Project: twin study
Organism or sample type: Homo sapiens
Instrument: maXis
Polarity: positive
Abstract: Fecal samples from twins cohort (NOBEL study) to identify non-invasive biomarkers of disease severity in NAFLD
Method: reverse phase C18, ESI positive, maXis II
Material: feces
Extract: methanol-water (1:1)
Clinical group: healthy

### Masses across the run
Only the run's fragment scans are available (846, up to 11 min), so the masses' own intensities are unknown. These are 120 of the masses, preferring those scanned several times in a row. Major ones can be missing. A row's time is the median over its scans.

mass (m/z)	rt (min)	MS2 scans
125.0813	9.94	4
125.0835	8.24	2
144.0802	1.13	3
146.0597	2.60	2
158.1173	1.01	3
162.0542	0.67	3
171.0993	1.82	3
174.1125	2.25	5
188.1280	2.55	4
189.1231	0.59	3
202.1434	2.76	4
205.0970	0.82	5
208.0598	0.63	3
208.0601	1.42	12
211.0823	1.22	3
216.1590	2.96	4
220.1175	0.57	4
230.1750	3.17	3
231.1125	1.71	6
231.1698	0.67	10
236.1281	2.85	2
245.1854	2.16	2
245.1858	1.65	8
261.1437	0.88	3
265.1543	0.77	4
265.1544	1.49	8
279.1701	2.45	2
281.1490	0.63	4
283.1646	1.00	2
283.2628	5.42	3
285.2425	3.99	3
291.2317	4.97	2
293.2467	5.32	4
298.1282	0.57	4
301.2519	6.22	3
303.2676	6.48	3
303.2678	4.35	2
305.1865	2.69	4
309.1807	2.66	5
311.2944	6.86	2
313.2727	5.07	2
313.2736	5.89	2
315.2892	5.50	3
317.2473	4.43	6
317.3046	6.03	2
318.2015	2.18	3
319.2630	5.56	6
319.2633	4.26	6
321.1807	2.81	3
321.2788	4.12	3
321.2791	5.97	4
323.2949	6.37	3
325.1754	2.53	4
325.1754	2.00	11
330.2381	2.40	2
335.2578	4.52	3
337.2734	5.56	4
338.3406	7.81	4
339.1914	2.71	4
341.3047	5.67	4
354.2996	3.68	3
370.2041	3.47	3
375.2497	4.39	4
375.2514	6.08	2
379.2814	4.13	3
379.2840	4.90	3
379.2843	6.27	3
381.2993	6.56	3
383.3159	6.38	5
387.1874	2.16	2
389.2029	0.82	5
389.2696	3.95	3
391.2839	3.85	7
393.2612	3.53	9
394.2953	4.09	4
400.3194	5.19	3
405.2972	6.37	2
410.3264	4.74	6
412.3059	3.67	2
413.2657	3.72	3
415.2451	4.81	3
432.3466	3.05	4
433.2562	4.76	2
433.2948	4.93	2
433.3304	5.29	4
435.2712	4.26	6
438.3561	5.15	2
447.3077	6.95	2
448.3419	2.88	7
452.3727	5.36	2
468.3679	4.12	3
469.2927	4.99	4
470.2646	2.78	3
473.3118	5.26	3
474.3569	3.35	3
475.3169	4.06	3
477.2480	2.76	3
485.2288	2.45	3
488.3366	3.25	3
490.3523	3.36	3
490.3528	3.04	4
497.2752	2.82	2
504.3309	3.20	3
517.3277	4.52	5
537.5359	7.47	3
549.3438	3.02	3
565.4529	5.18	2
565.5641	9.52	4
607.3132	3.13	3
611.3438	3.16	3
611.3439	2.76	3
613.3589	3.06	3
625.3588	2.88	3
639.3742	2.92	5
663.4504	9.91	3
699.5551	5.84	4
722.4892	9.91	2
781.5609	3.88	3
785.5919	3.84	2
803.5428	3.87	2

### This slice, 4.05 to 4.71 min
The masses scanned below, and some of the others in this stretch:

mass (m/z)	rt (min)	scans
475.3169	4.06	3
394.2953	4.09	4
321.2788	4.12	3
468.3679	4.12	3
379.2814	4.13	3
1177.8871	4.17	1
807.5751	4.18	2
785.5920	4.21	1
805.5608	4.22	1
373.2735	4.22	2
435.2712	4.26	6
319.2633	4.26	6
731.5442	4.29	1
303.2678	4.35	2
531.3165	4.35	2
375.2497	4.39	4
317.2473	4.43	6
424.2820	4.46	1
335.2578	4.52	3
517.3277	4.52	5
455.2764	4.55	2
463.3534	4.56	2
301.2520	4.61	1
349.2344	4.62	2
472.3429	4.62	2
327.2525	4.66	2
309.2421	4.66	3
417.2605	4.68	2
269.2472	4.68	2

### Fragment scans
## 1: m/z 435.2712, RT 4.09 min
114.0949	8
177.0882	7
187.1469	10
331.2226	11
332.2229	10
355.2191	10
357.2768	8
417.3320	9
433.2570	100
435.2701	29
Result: Best ion formula, uncertain: C23H40NaO6+. This scan alone may not settle the call.

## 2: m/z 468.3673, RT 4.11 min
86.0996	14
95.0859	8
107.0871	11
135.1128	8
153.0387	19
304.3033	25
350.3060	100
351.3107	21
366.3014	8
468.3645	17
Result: Best ion formula, uncertain: C27H50NO5+. (p = 0.57).
Peak formulas, by exact mass: m/z 95.0859 C7H11+; m/z 350.3060 C22H40NO2+; m/z 366.3014 C22H40NO3+

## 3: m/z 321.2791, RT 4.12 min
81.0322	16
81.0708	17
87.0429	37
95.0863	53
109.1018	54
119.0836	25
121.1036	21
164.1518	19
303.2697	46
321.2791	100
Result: Ion formula C21H37O2+; adduct and structure open. This scan alone may not settle the call.

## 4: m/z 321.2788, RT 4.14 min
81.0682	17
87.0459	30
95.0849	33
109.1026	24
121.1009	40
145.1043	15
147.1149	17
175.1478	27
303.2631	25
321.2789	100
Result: Ion formula C21H37O2+; adduct and structure open.

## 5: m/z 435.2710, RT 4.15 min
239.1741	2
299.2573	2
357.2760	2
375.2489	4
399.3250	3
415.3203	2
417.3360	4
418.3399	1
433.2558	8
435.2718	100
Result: Best ion formula, uncertain: C23H40NaO6+.

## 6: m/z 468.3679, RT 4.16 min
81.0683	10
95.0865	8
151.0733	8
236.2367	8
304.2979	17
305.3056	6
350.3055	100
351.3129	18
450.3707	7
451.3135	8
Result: Best ion formula, uncertain: C27H50NO5+. (p = 0.58).
Peak formulas, by exact mass: m/z 236.2367 C16H30N+; m/z 304.2979 C21H38N+; m/z 350.3055 C22H40NO2+

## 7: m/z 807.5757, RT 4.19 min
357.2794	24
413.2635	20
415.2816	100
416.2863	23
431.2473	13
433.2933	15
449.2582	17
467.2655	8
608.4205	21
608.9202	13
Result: Ion formula C48H80NaO8+; adduct and structure open. (p = 1.00). Likely class: Steroids and steroid derivatives.
Peak formulas, by exact mass: m/z 357.2794 C24H37O2+; m/z 413.2635 C24H38NaO4+; m/z 467.2655 C25H39O8+

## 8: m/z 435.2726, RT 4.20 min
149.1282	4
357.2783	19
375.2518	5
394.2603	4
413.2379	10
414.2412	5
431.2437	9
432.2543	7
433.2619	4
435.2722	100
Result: Best ion formula, uncertain: C23H40NaO6+. This scan alone may not settle the call.

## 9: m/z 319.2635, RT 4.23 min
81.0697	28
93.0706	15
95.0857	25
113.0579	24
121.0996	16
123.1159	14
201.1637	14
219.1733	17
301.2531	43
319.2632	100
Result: Ion formula C21H35O2+; adduct and structure open. (p = 1.00).
Candidates, with the chance of each: 3alpha-hydroxy-5alpha-pregnan-20-one, CC(=O)C1CCC2C3CCC4CC(O)CCC4(C)C3CCC12C as [M+H]+: 0.24; CCCCCC(O)C=CC1C(O)CC2C=C(CCCCCO)CC21 as [M+H-H2O]+: 0.03; something else: 0.73
Peak formulas, by exact mass: m/z 81.0697 C6H9+; m/z 93.0706 C7H9+; m/z 95.0857 C7H11+; m/z 123.1159 C9H15+; m/z 201.1637 C15H21+; m/z 219.1733 C15H23O+; m/z 301.2531 C21H33O+ (H2O lost); m/z 319.2632 C21H35O2+ (precursor)

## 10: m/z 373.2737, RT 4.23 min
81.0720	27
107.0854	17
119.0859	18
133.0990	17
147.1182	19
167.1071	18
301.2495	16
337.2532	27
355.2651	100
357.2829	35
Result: Ion formula C24H37O3+; adduct and structure open.

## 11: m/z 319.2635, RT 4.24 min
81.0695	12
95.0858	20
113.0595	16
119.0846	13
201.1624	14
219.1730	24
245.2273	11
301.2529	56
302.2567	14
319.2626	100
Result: [M+H]+ of C21H34O2; a weak lead is 3alpha-hydroxy-5alpha-pregnan-20-one, CC(=O)C1CCC2C3CCC4CC(O)CCC4(C)C3CCC12C or something close to it. (p = 0.51).
Candidates for C21H34O2 [M+H]+, with the chance of each: 3alpha-hydroxy-5alpha-pregnan-20-one, CC(=O)C1CCC2C3CCC4CC(O)CCC4(C)C3CCC12C: 0.41; something else: 0.59
Peak formulas, by exact mass: m/z 81.0695 C6H9+; m/z 95.0858 C7H11+; m/z 113.0595 C6H9O2+; m/z 119.0846 C9H11+; m/z 201.1624 C15H21+; m/z 219.1730 C15H23O+; m/z 245.2273 C18H29+ (C3H6O2 lost); m/z 301.2529 C21H33O+ (H2O lost); m/z 319.2626 C21H35O2+ (precursor)

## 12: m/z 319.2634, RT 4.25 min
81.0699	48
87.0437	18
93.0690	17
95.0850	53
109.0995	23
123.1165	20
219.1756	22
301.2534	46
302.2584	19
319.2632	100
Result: Likely formula C21H34O2 ([M+H]+, ion C21H35O2+). (p = 0.85).
Peak formulas, by exact mass: m/z 81.0699 C6H9+; m/z 87.0437 C4H7O2+; m/z 93.0690 C7H9+; m/z 95.0850 C7H11+; m/z 123.1165 C9H15+; m/z 301.2534 C21H33O+ (H2O lost); m/z 319.2632 C21H35O2+ (precursor)

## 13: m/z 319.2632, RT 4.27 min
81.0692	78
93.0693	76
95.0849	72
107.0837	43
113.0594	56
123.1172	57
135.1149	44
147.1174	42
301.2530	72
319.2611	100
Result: Ion formula C21H35O2+; adduct and structure open. (p = 1.00).
Peak formulas, by exact mass: m/z 81.0692 C6H9+; m/z 93.0693 C7H9+; m/z 95.0849 C7H11+; m/z 113.0594 C6H9O2+; m/z 123.1172 C9H15+; m/z 147.1174 C11H15+; m/z 301.2530 C21H33O+ (H2O lost); m/z 319.2611 C21H35O2+ (precursor)

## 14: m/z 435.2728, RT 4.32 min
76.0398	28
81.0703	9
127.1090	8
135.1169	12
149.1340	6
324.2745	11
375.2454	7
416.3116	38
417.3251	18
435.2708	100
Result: Best ion formula, uncertain: C23H40NaO6+. This scan alone may not settle the call.

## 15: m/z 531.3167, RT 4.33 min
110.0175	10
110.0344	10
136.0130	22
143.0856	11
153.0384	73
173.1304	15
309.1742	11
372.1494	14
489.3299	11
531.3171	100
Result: Low-mass fragments fit 143.0856 C11H11+. Formula: undetermined. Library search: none.

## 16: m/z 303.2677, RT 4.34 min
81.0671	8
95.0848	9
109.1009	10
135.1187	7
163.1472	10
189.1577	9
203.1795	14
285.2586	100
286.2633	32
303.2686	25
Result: Ion formula C21H35O+; adduct and structure open. (p = 1.00).
Candidates, with the chance of each: pregnanediol, CC(O)C1CCC2C3CCC4CC(O)CCC4(C)C3CCC12C as [M+H-H2O]+: 0.11; 5alpha-Pregnan-20-one, CC(=O)C1CCC2C3CCC4CCCCC4(C)C3CCC12C as [M+H]+: 0.08; CC12CCCCC1=CCC1C2CCC2(C)C(CCO)CCC12 as [M+H]+: 0.06; 3beta-Hydroxypregn-5-ene, CCC1CCC2C3CC=C4CC(O)CCC4(C)C3CCC12C as [M+H]+: 0.04; something else: 0.71
Peak formulas, by exact mass: m/z 95.0848 C7H11+; m/z 109.1009 C8H13+; m/z 163.1472 C12H19+; m/z 203.1795 C15H23+; m/z 285.2586 C21H33+ (H2O lost); m/z 303.2686 C21H35O+ (precursor)

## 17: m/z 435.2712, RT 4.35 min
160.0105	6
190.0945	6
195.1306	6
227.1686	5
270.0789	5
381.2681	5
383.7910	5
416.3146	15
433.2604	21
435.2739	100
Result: Best ion formula, uncertain: C23H40NaO6+. This scan alone may not settle the call.

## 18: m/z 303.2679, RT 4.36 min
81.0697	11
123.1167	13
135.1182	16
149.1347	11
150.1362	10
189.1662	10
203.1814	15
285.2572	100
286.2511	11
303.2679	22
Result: Ion formula C21H35O+; adduct and structure open. (p = 0.97).
Candidates for C21H34O [M+H]+, with the chance of each: CC12CCCC1C1CC=C3C(C)(C)C(O)CCC3(C)C1CC2: 0.08; 3beta-Hydroxypregn-5-ene, CCC1CCC2C3CC=C4CC(O)CCC4(C)C3CCC12C: 0.06; C=C(C)C1CCC2C1CCC1C2CCC2CC(O)CCC21C: 0.04; 5alpha-pregnene-3beta-ol, C=CC1CCC2C3CCC4CC(O)CCC4(C)C3CCC12C: 0.04; something else: 0.78
Peak formulas, by exact mass: m/z 81.0697 C6H9+; m/z 123.1167 C9H15+; m/z 285.2572 C21H33+ (H2O lost); m/z 303.2679 C21H35O+ (precursor)

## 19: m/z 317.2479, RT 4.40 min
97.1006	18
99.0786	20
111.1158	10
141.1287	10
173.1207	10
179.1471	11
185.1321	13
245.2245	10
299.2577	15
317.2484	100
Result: Best ion formula, uncertain: C21H33O2+.

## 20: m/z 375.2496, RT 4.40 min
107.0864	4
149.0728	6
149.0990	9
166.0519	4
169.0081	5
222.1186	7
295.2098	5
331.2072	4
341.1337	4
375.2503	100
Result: Best ion formula, uncertain: C21H36NaO4+. Another ion of the same compound would help confirm this.

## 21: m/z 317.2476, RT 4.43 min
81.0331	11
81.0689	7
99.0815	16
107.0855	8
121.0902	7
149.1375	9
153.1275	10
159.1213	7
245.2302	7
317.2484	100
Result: Ion formula C21H33O2+; adduct and structure open.

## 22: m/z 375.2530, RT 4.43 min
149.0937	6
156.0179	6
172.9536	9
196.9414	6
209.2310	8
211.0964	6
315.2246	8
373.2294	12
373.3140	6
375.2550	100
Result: Formula: undetermined. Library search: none.

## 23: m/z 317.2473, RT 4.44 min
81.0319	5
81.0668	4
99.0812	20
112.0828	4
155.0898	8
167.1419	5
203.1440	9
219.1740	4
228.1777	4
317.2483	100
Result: Ion formula C21H33O2+; adduct and structure open.

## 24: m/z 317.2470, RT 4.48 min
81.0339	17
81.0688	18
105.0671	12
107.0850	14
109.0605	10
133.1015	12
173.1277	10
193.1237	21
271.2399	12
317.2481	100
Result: Ion formula C21H33O2+; adduct and structure open.

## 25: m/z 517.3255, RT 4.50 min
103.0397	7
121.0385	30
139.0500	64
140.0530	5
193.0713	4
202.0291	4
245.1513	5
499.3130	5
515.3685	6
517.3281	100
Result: Best ion formula, uncertain: C29H45N2O6+. (p = 0.55).
Peak formulas, by exact mass: m/z 103.0397 C4H7O3+; m/z 121.0385 C6H5N2O+; m/z 139.0500 C6H7N2O2+; m/z 193.0713 C7H13O6+; m/z 245.1513 C16H21O2+; m/z 499.3130 C29H43N2O5+ (H2O lost); m/z 517.3281 C29H45N2O6+ (precursor)

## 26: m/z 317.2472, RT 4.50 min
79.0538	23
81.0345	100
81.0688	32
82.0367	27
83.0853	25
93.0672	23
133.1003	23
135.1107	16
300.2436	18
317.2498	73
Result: Low-mass fragments fit 133.1003 C10H13+, 83.0853 C6H11+, 79.0538 C6H7+. Formula: undetermined. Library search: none.

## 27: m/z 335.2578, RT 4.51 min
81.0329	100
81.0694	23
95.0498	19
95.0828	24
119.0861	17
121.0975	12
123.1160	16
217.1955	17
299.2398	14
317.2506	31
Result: Ion formula C21H35O3+; adduct and structure open. (p = 0.98).
Peak formulas, by exact mass: m/z 81.0329 C5H5O+; m/z 81.0694 C6H9+; m/z 95.0498 C6H7O+; m/z 119.0861 C9H11+; m/z 123.1160 C9H15+; m/z 217.1955 C16H25+

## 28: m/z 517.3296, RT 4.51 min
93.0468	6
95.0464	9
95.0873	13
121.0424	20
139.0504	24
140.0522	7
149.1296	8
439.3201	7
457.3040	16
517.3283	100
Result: Formula: undetermined. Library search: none.

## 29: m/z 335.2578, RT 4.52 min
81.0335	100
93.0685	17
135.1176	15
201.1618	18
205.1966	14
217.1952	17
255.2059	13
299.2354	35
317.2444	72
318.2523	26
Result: Ion formula C21H35O3+; adduct and structure open. (p = 0.96).
Peak formulas, by exact mass: m/z 81.0335 C5H5O+; m/z 93.0685 C7H9+; m/z 201.1618 C15H21+; m/z 217.1952 C16H25+; m/z 299.2354 C21H31O+ (2 H2O lost); m/z 317.2444 C21H33O2+ (H2O lost); m/z 318.2523 C21H34O2+•

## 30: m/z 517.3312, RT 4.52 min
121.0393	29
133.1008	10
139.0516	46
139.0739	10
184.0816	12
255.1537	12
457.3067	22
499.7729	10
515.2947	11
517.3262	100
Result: Neutral losses: C2H4O2 to 457.3067. Low-mass fragments fit 133.1008 C10H13+. Formula: undetermined. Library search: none.

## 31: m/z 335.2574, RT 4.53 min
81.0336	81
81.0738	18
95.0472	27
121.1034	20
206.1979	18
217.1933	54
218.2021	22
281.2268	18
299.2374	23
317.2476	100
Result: Ion formula C21H35O3+; adduct and structure open. (p = 0.99).
Candidates for C21H34O3 [M+H]+, with the chance of each: CC(=O)C1(O)CCC2C3CCC4CC(O)CCC4(C)C3CCC21C: 0.12; CC(=O)C1CCC2C3CC(O)C4CC(O)CCC4(C)C3CCC12C: 0.11; something else: 0.77
Peak formulas, by exact mass: m/z 81.0336 C5H5O+; m/z 217.1933 C16H25+; m/z 218.2021 C16H26+•; m/z 281.2268 C21H29+ (3 H2O lost); m/z 299.2374 C21H31O+ (2 H2O lost); m/z 317.2476 C21H33O2+ (H2O lost)

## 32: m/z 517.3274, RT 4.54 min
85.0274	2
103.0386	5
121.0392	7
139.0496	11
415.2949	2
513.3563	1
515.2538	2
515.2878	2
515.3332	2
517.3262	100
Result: Best ion formula, uncertain: C29H45N2O6+. (p = 0.55).
Peak formulas, by exact mass: m/z 85.0274 C4H5O2+; m/z 103.0386 C4H7O3+; m/z 121.0392 C6H5N2O+; m/z 139.0496 C6H7N2O2+; m/z 415.2949 C25H39N2O3+; m/z 517.3262 C29H45N2O6+ (precursor)

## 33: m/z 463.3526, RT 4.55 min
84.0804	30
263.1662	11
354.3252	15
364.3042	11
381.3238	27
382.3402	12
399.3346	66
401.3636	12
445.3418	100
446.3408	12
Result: Best ion formula, uncertain: C27H47N2O4+. (p = 0.80).
Peak formulas, by exact mass: m/z 84.0804 C5H10N+; m/z 381.3238 C26H41N2+; m/z 399.3346 C26H43N2O+ (CH2O2 + H2O lost); m/z 445.3418 C27H45N2O3+ (H2O lost)

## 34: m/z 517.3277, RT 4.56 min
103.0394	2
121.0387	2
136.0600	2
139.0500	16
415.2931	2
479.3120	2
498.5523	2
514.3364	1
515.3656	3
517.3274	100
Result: Best ion formula, uncertain: C29H45N2O6+. (p = 0.51).
Peak formulas, by exact mass: m/z 103.0394 C4H7O3+; m/z 121.0387 C6H5N2O+; m/z 136.0600 C4H10NO4+; m/z 139.0500 C6H7N2O2+; m/z 415.2931 C25H39N2O3+; m/z 479.3120 C26H43N2O6+ (C3H2 lost); m/z 517.3274 C29H45N2O6+ (precursor)

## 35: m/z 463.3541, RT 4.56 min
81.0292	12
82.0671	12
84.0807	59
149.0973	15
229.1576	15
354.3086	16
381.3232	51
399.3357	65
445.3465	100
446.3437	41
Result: Best ion formula, uncertain: C27H47N2O4+. This scan alone may not settle the call.

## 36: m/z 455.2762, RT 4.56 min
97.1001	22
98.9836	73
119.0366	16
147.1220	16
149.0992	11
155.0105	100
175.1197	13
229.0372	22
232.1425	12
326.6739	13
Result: A weak lead: LPG O-15:1, C21H43O8P, [M+H]+. This scan alone may not settle the call. (p = 0.61).
Peak formulas, by exact mass: m/z 97.1001 C7H13+; m/z 98.9836 H4O4P+; m/z 155.0105 C3H8O5P+

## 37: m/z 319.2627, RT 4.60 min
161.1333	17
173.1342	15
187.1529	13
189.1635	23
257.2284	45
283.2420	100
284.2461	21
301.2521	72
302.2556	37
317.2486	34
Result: Ion formula C21H35O2+; adduct and structure open. This scan alone may not settle the call.

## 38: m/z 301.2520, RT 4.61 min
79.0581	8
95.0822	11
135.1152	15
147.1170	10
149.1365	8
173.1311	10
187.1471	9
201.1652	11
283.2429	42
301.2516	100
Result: Ion formula C21H33O+; adduct and structure open.

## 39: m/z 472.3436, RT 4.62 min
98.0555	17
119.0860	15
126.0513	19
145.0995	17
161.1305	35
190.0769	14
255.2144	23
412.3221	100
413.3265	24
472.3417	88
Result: Best ion formula, uncertain: C29H46NO4+. (p = 0.53). Likely class: Steroids and steroid derivatives.
Candidates for C29H45NO4 [M+H]+, with the chance of each: Sipeimine, 3-Ac, CC(=O)OC1CCC2(C)C(C1)C(=O)CC1C3CCC4C(CN5CC(C)CCC5C4(C)O)C3CC12: 0.21; something else: 0.79
Peak formulas, by exact mass: m/z 119.0860 C9H11+; m/z 190.0769 C15H10+•; m/z 412.3221 C27H42NO2+ (C2H4O2 lost); m/z 472.3417 C29H46NO4+ (precursor)

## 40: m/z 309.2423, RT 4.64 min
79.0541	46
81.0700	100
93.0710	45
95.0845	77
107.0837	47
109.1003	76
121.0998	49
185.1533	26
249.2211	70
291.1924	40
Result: Ion formula C19H33O3+; adduct and structure open. (p = 0.98).
Peak formulas, by exact mass: m/z 79.0541 C6H7+; m/z 81.0700 C6H9+; m/z 95.0845 C7H11+; m/z 109.1003 C8H13+; m/z 121.0998 C9H13+; m/z 185.1533 C11H21O2+; m/z 249.2211 C17H29O+ (C2H4O2 lost)

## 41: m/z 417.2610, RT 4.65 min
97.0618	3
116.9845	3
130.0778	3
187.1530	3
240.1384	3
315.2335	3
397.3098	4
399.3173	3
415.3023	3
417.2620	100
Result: Best ion formula, uncertain: C23H38NaO5+. This spectrum alone may not be enough to confirm it.

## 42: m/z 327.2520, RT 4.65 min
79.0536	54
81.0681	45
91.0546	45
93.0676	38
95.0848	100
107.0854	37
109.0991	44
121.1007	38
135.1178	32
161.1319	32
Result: Likely formula C19H34O4 ([M+H]+, ion C19H35O4+). (p = 0.82).
Candidates for C19H34O4 [M+H]+, with the chance of each: Avocadyne Acetate, C#CCCCCCCCCCCCC(O)CC(O)COC(C)=O: 0.18; 1,2-dihydroxyheptadec-16-yn-4-yl acetate, C#CCCCCCCCCCCCC(CC(O)CO)OC(C)=O: 0.05; something else: 0.77
Peak formulas, by exact mass: m/z 79.0536 C6H7+; m/z 91.0546 C7H7+; m/z 95.0848 C7H11+; m/z 107.0854 C8H11+; m/z 121.1007 C9H13+; m/z 161.1319 C12H17+

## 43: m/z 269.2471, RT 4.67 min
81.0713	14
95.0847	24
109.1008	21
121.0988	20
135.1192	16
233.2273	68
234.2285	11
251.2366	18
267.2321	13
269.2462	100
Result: Ion formula C17H33O2+; adduct and structure open. (p = 1.00).
Peak formulas, by exact mass: m/z 95.0847 C7H11+; m/z 109.1008 C8H13+; m/z 233.2273 C17H29+ (2 H2O lost); m/z 251.2366 C17H31O+ (H2O lost); m/z 269.2462 C17H33O2+ (precursor)

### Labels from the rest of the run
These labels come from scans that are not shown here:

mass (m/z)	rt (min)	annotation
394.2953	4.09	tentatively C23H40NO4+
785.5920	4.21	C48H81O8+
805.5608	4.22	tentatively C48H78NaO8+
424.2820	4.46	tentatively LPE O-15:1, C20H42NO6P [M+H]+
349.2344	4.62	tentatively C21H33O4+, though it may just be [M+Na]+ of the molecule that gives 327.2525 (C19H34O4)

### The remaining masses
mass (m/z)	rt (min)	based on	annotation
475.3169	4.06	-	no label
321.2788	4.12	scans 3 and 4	probably C21H37O2+
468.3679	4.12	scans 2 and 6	tentatively C27H50NO5+
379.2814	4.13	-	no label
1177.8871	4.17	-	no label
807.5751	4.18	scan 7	C48H80NaO8+
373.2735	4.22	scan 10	probably C24H37O3+
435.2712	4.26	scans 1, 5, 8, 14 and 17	tentatively C23H40NaO6+
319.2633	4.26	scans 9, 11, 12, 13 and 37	tentatively 3alpha-hydroxy-5alpha-pregnan-20-one or an isomer, C21H34O2 [M+H]+
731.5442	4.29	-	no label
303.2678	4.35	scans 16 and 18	C21H35O+
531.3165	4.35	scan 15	no label
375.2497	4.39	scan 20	tentatively C21H36NaO4+
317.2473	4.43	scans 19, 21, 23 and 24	tentatively C21H33O2+
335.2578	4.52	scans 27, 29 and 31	C21H35O3+
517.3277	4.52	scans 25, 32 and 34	tentatively C29H45N2O6+
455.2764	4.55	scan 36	tentatively LPG O-15:1, C21H43O8P [M+H]+
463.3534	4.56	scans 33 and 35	tentatively C27H47N2O4+
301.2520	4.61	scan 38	probably C21H33O+
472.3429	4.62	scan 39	tentatively C29H46NO4+
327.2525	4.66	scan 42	probably C19H34O4 [M+H]+
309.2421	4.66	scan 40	C19H33O3+
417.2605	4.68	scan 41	tentatively C23H38NaO5+
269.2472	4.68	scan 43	C17H33O2+